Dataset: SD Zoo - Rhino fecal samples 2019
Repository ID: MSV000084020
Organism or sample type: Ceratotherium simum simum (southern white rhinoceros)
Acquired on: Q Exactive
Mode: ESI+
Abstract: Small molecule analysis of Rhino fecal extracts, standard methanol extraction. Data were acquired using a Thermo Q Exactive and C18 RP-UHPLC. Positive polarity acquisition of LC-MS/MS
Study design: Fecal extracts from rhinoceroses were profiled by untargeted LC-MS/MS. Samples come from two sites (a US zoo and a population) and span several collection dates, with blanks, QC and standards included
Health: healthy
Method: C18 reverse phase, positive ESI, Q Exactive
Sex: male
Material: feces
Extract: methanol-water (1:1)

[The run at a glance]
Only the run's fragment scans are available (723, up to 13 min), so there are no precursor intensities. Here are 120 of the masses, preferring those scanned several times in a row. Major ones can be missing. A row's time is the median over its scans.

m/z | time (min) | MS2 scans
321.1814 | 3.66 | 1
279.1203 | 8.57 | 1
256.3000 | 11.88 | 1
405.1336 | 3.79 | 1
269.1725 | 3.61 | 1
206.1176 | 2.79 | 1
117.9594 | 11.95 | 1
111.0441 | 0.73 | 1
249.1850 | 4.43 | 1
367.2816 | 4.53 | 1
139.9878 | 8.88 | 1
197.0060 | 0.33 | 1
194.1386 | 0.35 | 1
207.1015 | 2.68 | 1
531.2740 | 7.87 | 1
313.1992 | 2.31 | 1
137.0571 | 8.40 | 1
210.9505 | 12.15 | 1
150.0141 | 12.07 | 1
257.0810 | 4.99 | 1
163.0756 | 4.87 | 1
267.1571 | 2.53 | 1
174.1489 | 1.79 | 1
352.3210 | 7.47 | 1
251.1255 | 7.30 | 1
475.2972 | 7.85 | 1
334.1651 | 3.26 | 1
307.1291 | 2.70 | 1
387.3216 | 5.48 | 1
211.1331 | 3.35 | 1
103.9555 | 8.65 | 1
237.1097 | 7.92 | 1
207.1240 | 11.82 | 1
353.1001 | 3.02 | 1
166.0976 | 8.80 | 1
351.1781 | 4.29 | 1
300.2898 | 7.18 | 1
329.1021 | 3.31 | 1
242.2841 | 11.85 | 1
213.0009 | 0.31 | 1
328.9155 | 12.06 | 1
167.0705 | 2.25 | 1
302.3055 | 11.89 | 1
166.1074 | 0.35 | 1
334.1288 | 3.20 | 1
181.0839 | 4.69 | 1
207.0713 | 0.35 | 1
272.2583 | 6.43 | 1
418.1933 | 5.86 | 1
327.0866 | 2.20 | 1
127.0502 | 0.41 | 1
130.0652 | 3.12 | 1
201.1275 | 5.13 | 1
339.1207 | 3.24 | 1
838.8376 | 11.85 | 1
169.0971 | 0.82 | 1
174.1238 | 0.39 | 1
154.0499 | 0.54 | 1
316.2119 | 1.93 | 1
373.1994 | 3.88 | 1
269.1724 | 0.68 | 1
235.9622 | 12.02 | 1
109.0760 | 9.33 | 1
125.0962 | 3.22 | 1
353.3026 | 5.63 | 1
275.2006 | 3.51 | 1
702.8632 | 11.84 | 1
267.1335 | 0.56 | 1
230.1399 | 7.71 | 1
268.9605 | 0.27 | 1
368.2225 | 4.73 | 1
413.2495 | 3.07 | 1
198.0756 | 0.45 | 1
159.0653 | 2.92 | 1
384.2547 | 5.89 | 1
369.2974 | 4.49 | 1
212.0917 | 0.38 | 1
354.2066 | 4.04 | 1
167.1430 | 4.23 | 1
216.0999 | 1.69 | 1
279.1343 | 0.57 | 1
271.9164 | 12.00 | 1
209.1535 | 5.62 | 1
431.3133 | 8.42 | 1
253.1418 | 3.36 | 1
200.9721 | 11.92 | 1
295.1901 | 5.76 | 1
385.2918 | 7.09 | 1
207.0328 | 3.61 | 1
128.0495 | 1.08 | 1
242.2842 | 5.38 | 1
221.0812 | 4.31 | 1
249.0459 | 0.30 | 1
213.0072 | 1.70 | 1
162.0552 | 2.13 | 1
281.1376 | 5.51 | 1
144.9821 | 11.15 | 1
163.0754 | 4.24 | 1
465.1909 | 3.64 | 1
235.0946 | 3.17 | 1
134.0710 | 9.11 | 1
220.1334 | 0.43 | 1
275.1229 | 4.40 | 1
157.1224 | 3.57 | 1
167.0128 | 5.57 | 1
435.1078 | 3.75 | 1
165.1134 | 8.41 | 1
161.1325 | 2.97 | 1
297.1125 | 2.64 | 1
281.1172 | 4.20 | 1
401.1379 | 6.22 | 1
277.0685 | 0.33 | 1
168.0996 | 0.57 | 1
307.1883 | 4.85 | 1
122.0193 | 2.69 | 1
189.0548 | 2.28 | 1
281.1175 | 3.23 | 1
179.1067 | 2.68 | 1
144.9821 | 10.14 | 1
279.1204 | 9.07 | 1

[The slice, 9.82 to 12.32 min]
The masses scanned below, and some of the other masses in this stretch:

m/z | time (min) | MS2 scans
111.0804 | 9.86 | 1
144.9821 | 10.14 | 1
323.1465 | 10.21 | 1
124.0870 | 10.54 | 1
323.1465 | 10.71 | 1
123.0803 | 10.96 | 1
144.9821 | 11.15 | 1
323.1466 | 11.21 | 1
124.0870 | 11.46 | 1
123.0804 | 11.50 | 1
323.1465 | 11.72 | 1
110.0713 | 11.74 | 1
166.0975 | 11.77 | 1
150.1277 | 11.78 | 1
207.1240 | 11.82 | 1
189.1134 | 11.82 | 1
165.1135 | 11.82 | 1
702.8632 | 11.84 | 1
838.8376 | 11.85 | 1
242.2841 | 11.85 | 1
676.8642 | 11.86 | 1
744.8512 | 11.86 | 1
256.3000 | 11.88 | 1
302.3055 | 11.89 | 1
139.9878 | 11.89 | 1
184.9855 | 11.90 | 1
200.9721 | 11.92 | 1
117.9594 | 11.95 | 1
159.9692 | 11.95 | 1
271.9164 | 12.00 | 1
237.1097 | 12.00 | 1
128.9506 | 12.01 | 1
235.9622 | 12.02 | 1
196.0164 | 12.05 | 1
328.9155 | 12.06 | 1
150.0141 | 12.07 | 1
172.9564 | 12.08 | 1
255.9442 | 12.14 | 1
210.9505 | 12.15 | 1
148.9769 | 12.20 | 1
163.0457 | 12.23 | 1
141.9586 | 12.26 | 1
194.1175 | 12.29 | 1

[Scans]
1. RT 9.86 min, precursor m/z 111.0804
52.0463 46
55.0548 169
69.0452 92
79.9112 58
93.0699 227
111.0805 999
The ion is C7H11O+. Estimated probability 0.98.
Candidates for C7H10O [M+H]+, with the chance of each:
  4-Methylcyclohex-3-en-1-one, CC1=CCC(=O)CC1 0.11
  2-methylcyclohex-2-en-1-one, CC1=CCCCC1=O 0.04
  not listed 0.85
Assigned peaks:
  111.0805 precursor
  93.0699 C7H9+ (H2O lost)
  55.0548 C4H7+ (C3H4O lost)

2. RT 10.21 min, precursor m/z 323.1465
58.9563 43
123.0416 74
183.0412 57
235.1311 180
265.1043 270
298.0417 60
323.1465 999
C15H24NaO6+; most likely C15H24O6 as [M+Na]+. No structure assigned. Estimated probability 0.94.
Assigned peaks:
  323.1465 precursor
  265.1043 C12H18NaO5+ (C3H6O lost)
  235.1311 C12H20NaO3+ (C3H4O3 lost)
  123.0416 C5H8NaO2+

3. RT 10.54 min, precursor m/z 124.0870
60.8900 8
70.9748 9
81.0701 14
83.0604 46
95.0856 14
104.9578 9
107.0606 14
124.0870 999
The ion is C6H10N3+. Estimated probability 1.00.
Assigned peaks:
  124.0870 precursor
  107.0606 C6H7N2+ (NH3 lost)
  83.0604 C4H7N2+ (C2H3N lost)

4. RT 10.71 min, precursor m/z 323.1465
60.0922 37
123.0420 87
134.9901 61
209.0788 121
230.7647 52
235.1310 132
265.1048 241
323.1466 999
C15H24NaO6+; most likely C15H24O6 as [M+Na]+. No structure assigned. Estimated probability 0.96.
Candidates for C15H24O6 [M+Na]+, with the chance of each:
  C=CCOC1C(C2COC(C)(C)O2)OC2OC(C)(C)OC21 0.06
  C=CCC1(O)C(C2COC(C)(C)O2)OC2OC(C)(C)OC21 0.06
  C=CC1(O)C2OC(C)(C)OC2OC1(C)C1COC(C)(C)O1 0.03
  not listed 0.85
Assigned peaks:
  323.1466 precursor
  265.1048 C12H18NaO5+ (C3H6O lost)
  235.1310 C12H20NaO3+ (C3H4O3 lost)
  209.0788 C9H14NaO4+
  123.0420 C5H8NaO2+

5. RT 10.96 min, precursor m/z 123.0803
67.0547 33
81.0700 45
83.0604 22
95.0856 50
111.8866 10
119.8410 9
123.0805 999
C8H11O+; most likely C8H10O as [M+H]+. No structure assigned. Estimated probability 0.97. Class: Phenols.
Candidates for C8H10O [M+H]+, with the chance of each:
  3,4-Xylenol, Cc1ccc(O)cc1C 0.08
  2,6-Xylenol, Cc1cccc(C)c1O 0.06
  4-Ethylphenol, CCc1ccc(O)cc1 0.05
  2,4-dimethylphenol, Cc1ccc(O)c(C)c1 0.04
  2,3-dimethylphenol, Cc1cccc(O)c1C 0.04
  not listed 0.73
Assigned peaks:
  123.0805 precursor
  95.0856 C7H11+ (CO lost)
  81.0700 C6H9+ (C2H2O lost)
  67.0547 C5H7+ (C3H4O lost)

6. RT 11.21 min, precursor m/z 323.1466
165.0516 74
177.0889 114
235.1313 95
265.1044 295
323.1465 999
The ion is C15H24NaO6+. Estimated probability 0.93.
Assigned peaks:
  323.1465 precursor
  265.1044 C12H18NaO5+ (C3H6O lost)
  235.1313 C12H20NaO3+ (C3H4O3 lost)
  177.0889 C9H14NaO2+
  165.0516 C7H10NaO3+

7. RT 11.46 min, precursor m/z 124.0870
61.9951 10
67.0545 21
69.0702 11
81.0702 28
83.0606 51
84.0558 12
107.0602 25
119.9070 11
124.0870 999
The ion is C6H10N3+. Estimated probability 1.00. Class: Diazines.
Assigned peaks:
  124.0870 precursor
  107.0602 C6H7N2+ (NH3 lost)
  84.0558 C3H6N3+ (C3H4 lost)
  83.0606 C4H7N2+ (C2H3N lost)
  69.0702 C5H9+ (CHN3 lost)
  67.0545 C5H7+ (CH3N3 lost)

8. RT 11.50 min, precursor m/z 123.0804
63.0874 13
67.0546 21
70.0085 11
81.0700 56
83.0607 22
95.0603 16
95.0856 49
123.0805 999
C8H11O+; most likely C8H10O as [M+H]+. No structure assigned. Estimated probability 0.97. Class: Phenols.
Candidates for C8H10O [M+H]+, with the chance of each:
  3,4-Xylenol, Cc1ccc(O)cc1C 0.08
  2,6-Xylenol, Cc1cccc(C)c1O 0.06
  4-Ethylphenol, CCc1ccc(O)cc1 0.05
  2,4-dimethylphenol, Cc1ccc(O)c(C)c1 0.04
  2,3-dimethylphenol, Cc1cccc(O)c1C 0.04
  not listed 0.73
Assigned peaks:
  123.0805 precursor
  95.0856 C7H11+ (CO lost)
  81.0700 C6H9+ (C2H2O lost)
  67.0546 C5H7+ (C3H4O lost)

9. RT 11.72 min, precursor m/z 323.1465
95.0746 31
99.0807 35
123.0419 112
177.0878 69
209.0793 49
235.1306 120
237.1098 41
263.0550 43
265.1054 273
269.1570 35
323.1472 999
C15H24NaO6+; most likely C15H24O6 as [M+Na]+. No structure assigned. Estimated probability 0.95.
Assigned peaks:
  323.1472 precursor
  265.1054 C12H18NaO5+ (C3H6O lost)
  237.1098 C11H18NaO4+ (C4H6O2 lost)
  235.1306 C12H20NaO3+ (C3H4O3 lost)
  209.0793 C9H14NaO4+
  177.0878 C9H14NaO2+
  123.0419 C5H8NaO2+
  99.0807 C6H11O+

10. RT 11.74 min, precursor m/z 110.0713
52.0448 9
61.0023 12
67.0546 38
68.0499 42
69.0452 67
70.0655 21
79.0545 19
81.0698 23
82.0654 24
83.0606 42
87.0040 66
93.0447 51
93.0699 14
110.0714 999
The ion is C5H8N3+. Estimated probability 0.97.
Assigned peaks:
  110.0714 precursor
  93.0447 C5H5N2+ (NH3 lost)
  83.0606 C4H7N2+ (HCN lost)
  70.0655 C4H8N+ (CN2 lost)
  69.0452 C3H5N2+ (C2H3N lost)
  68.0499 C4H6N+ (CH2N2 lost)

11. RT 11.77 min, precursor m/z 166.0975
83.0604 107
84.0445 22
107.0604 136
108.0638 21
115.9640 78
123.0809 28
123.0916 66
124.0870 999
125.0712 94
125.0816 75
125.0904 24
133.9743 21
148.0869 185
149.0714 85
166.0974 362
The ion is C8H12N3O+. Estimated probability 0.99.
Assigned peaks:
  166.0974 precursor
  149.0714 C8H9N2O+ (NH3 lost)
  148.0869 C8H10N3+ (H2O lost)
  125.0712 C6H9N2O+ (C2H3N lost)
  124.0870 C6H10N3+ (C2H2O lost)
  123.0916 C7H11N2+ (HNCO lost)
  107.0604 C6H7N2+ (C2H5NO lost)
  83.0604 C4H7N2+ (C4H5NO lost)

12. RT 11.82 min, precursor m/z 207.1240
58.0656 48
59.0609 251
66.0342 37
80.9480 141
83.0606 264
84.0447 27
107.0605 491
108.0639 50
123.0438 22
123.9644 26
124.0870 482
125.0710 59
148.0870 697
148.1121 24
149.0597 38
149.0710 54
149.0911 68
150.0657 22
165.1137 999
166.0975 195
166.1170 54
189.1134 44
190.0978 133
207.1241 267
C10H15N4O+; most likely C10H14N4O as [M+H]+. No structure assigned. Estimated probability 0.97.
Assigned peaks:
  207.1241 precursor
  190.0978 C10H12N3O+ (NH3 lost)
  189.1134 C10H13N4+ (H2O lost)
  166.0975 C8H12N3O+ (C2H3N lost)
  165.1137 C8H13N4+ (C2H2O lost)
  149.0710 C8H9N2O+ (C2H6N2 lost)
  148.0870 C8H10N3+ (C2H5NO lost)
  125.0710 C6H9N2O+ (C4H6N2 lost)
  124.0870 C6H10N3+ (C4H5NO lost)
  107.0605 C6H7N2+
  83.0606 C4H7N2+
  59.0609 C2H7N2+
  58.0656 C3H8N+

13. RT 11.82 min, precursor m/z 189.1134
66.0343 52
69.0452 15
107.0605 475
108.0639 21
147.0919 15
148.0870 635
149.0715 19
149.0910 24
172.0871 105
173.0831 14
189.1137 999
Comes out with scan 12, and together they fit one molecule, C10H14N4O, as [M+H]+ there and [M+H-H2O]+ here. So this ion is probably C10H13N4+.
Assigned peaks:
  189.1137 precursor
  172.0871 C10H10N3+ (NH3 lost)
  148.0870 C8H10N3+ (C2H3N lost)
  107.0605 C6H7N2+ (C4H6N2 lost)
  66.0343 C4H4N+

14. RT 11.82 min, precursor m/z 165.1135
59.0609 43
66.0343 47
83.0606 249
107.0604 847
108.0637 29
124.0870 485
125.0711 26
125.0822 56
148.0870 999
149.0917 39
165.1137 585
The ion is C8H13N4+. Estimated probability 1.00.
Assigned peaks:
  165.1137 precursor
  148.0870 C8H10N3+ (NH3 lost)
  125.0822 C5H9N4+ (C3H4 lost)
  124.0870 C6H10N3+ (C2H3N lost)
  107.0604 C6H7N2+ (C2H6N2 lost)
  83.0606 C4H7N2+ (C4H6N2 lost)
  66.0343 C4H4N+ (C4H9N3 lost)
  59.0609 C2H7N2+

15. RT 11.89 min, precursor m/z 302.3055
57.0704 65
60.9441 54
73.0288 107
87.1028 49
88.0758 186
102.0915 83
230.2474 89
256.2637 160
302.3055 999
The ion is C18H40NO2+. Estimated probability 1.00.
Assigned peaks:
  302.3055 precursor
  256.2637 C16H34NO+ (C2H6O lost)
  230.2474 C14H32NO+ (C4H8O lost)
  73.0288 C3H5O2+
  57.0704 C4H9+

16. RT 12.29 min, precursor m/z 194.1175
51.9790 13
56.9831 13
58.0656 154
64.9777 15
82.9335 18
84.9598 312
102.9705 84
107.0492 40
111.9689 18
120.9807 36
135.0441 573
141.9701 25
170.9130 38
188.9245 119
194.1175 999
The ion is C11H16NO2+. Estimated probability 1.00.
Candidates for C11H16NO2 [M]+, with the chance of each:
  (4-carboxyphenyl)methyl-trimethylazanium, C[N+](C)(C)Cc1ccc(C(=O)O)cc1 0.32
  (3-carboxyphenyl)methyl-trimethylazanium, C[N+](C)(C)Cc1cccc(C(=O)O)c1 0.05
  not listed 0.63
Assigned peaks:
  194.1175 precursor
  135.0441 C8H7O2+ (C3H9N lost)
  107.0492 C7H7O+ (C4H9NO lost)
  58.0656 C3H8N+

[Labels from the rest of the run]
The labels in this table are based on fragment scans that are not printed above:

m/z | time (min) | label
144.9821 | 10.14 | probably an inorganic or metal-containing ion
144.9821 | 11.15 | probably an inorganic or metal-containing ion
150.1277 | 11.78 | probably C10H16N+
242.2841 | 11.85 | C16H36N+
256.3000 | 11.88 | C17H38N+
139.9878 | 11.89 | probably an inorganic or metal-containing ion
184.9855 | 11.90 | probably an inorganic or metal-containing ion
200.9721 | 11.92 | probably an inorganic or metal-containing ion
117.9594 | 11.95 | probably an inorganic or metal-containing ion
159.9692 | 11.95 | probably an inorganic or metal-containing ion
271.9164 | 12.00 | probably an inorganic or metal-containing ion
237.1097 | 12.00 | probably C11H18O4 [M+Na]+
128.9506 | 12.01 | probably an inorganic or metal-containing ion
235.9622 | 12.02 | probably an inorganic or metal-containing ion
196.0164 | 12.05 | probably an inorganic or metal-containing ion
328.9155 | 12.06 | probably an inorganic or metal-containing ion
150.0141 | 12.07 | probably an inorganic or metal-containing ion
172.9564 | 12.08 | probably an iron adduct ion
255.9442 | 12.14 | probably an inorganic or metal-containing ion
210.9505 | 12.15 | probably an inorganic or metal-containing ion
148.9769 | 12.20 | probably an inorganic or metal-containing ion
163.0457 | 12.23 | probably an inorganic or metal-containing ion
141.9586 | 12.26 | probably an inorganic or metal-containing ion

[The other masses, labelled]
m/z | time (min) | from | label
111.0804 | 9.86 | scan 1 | C7H11O+
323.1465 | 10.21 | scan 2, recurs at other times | probably C15H24O6 [M+Na]+ (perhaps background, or a peak's tail)
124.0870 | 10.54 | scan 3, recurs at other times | C6H10N3+ (perhaps background, or a peak's tail)
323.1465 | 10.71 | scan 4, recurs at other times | probably C15H24O6 [M+Na]+ (perhaps background, or a peak's tail)
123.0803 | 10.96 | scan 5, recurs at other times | probably C8H10O [M+H]+ (perhaps background, or a peak's tail)
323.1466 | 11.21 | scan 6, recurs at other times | C15H24NaO6+ (perhaps background, or a peak's tail)
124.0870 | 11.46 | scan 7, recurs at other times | C6H10N3+ (perhaps background, or a peak's tail)
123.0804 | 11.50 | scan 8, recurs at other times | probably C8H10O [M+H]+ (perhaps background, or a peak's tail)
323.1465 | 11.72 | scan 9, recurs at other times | probably C15H24O6 [M+Na]+ (perhaps background, or a peak's tail)
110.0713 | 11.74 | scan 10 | C5H8N3+
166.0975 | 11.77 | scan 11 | C8H12N3O+
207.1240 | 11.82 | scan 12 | probably C10H14N4O [M+H]+
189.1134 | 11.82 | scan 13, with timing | probably [M+H-H2O]+ of the molecule that gives 207.1240 (C10H14N4O)
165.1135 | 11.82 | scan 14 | C8H13N4+
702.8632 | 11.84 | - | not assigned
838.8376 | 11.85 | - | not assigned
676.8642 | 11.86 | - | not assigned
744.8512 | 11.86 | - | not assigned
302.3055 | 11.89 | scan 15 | C18H40NO2+
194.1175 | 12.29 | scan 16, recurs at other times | C11H16NO2+ (perhaps background, or a peak's tail)

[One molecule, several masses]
- At 11.82 min, 2 masses probably come from one molecule, C10H14N4O: 207.1240 [M+H]+ and 189.1134 [M+H-H2O]+.